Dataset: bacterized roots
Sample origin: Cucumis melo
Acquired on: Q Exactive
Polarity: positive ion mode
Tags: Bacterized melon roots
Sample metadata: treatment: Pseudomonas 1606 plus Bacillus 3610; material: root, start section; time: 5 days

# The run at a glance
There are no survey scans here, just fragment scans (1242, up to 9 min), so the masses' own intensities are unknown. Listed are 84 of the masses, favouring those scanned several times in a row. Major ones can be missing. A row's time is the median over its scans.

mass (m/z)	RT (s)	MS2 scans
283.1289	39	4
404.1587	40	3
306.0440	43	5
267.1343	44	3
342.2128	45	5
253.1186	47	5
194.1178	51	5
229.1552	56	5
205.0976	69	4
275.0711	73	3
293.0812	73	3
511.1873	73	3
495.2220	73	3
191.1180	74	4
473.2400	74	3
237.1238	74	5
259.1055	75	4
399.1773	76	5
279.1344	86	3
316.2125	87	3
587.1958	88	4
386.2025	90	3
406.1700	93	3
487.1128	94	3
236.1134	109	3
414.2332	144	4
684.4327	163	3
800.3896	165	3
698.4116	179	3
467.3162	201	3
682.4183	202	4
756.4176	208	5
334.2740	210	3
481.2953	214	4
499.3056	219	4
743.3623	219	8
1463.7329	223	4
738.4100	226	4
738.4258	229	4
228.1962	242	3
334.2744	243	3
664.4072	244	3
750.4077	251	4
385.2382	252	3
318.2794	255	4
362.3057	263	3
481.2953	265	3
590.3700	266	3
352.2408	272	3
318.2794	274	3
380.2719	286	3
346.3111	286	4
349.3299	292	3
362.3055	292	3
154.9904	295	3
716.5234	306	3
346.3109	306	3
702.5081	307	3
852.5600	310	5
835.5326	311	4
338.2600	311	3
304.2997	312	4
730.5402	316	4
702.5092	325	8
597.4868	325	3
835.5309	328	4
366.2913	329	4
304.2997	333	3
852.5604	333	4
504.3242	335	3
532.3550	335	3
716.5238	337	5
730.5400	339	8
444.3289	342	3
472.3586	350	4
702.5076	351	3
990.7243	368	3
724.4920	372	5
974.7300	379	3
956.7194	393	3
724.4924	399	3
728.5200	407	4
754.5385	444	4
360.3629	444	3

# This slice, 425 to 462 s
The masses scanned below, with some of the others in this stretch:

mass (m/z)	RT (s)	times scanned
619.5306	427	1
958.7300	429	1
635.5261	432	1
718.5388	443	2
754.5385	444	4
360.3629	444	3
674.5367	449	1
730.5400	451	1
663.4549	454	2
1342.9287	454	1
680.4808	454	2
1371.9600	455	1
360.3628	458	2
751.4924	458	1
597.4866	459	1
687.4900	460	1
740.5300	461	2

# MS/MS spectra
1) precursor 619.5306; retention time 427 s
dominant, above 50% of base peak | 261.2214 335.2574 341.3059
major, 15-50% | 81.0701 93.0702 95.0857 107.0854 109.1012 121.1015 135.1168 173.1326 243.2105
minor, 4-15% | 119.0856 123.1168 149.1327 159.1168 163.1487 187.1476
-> Ion C39H71O5+, likely [M+H]+ of C39H70O5; structure open. Class: Glycerolipids.
Peak assignments: 81.0701: C6H9+; 93.0702: C7H9+; 95.0857: C7H11+; 107.0854: C8H11+; 109.1012: C8H13+; 119.0856: C9H11+; 123.1168: C9H15+; 135.1168: C10H15+; 149.1327: C11H17+; 159.1168: C12H15+; 163.1487: C12H19+; 173.1326: C13H17+; 187.1476: C14H19+; 243.2105: C18H27+; 261.2214: C18H29O+; 335.2574: C21H35O3+; 341.3059: C21H41O3+

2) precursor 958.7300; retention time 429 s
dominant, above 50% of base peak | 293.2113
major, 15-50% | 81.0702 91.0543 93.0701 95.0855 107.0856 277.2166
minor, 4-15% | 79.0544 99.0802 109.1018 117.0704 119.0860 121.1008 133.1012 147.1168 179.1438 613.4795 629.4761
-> By mass alone: 147.1168 C11H15+, 133.1012 C10H13+, 119.0860 C9H11+, 117.0704 C9H9+, 109.1018 C8H13+, 107.0856 C8H11+, 95.0855 C7H11+, 93.0701 C7H9+, 91.0543 C7H7+, 81.0702 C6H9+, 79.0544 C6H7+. Possible markers: 91.0543 (benzyl or tropylium).

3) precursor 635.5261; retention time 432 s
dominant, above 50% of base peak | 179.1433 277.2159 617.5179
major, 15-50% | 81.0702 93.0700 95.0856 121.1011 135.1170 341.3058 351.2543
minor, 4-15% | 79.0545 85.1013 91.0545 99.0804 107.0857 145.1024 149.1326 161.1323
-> Tentative composition C39H71O6+.
Peak assignments: 79.0545: C6H7+; 81.0702: C6H9+; 85.1013: C6H13+; 91.0545: C7H7+; 93.0700: C7H9+; 95.0856: C7H11+; 99.0804: C6H11O+; 107.0857: C8H11+; 135.1170: C10H15+; 149.1326: C11H17+; 161.1323: C12H17+; 179.1433: C12H19O+; 277.2159: C18H29O2+; 341.3058: C21H41O3+; 351.2543: C21H35O4+

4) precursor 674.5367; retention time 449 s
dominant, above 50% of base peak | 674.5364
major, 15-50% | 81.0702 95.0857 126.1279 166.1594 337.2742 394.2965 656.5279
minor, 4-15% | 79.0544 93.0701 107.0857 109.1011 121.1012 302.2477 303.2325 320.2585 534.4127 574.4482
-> Ion C41H72NO6+; neutral C41H71NO6, RDBE 7; structure open.
Peak assignments: 79.0544: C6H7+; 81.0702: C6H9+; 93.0701: C7H9+; 95.0857: C7H11+; 107.0857: C8H11+; 109.1011: C8H13+; 126.1279: C8H16N+; 166.1594: C11H20N+; 302.2477: C20H32NO+; 303.2325: C20H31O2+; 320.2585: C20H34NO2+; 337.2742: C21H37O3+; 394.2965: C23H40NO4+; 574.4482: C35H60NO5+; 656.5279: C41H70NO5+ (loss of H2O); 674.5364: C41H72NO6+ (precursor)

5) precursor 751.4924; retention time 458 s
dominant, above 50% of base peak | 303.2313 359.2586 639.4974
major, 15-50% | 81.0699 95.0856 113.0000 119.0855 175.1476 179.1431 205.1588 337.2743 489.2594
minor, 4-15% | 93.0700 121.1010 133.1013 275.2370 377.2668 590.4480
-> By mass alone: 133.1013 C10H13+, 119.0855 C9H11+, 95.0856 C7H11+, 93.0700 C7H9+, 81.0699 C6H9+.

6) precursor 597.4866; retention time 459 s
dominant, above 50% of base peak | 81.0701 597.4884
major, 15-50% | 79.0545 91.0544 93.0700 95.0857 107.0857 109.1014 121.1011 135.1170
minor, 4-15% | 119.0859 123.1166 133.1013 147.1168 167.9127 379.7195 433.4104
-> Tentative composition C39H65O4+.
Peak assignments: 79.0545: C6H7+; 81.0701: C6H9+; 91.0544: C7H7+; 93.0700: C7H9+; 95.0857: C7H11+; 107.0857: C8H11+; 109.1014: C8H13+; 119.0859: C9H11+; 123.1166: C9H15+; 133.1013: C10H13+; 135.1170: C10H15+; 147.1168: C11H15+; 597.4884: C39H65O4+ (precursor)

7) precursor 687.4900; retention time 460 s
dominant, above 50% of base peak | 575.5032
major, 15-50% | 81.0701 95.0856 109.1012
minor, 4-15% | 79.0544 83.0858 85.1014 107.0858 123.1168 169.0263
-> By mass alone: 109.1012 C8H13+, 95.0856 C7H11+, 85.1014 C6H13+, 83.0858 C6H11+, 81.0701 C6H9+, 79.0544 C6H7+.

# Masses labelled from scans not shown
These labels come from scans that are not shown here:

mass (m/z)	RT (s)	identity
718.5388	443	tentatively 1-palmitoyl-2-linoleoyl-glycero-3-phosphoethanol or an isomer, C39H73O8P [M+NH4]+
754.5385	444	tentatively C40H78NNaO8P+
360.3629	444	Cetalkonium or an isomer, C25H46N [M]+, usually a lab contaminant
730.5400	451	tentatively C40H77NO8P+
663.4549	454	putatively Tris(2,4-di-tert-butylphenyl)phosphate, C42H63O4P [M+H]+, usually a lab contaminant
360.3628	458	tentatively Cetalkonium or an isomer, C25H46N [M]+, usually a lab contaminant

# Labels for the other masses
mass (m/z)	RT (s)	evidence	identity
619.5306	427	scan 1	probably C39H70O5 [M+H]+
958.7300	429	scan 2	unknown
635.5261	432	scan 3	tentatively C39H71O6+
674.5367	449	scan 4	C41H72NO6+
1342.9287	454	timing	probably [2M+NH4]+ of the molecule that gives 663.4549 (putatively Tris(2,4-di-tert-butylphenyl)phosphate), usually a lab contaminant
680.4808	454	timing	probably [M+NH4]+ of the molecule that gives 663.4549 (putatively Tris(2,4-di-tert-butylphenyl)phosphate), usually a lab contaminant
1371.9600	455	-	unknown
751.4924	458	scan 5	unknown
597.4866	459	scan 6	tentatively C39H65O4+
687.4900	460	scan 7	unknown
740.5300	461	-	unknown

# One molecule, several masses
- At 454 s, 3 masses probably come from one molecule, putatively Tris(2,4-di-tert-butylphenyl)phosphate (C42H63O4P), usually a lab contaminant: 663.4549 [M+H]+, 680.4808 [M+NH4]+ and 1342.9287 [2M+NH4]+.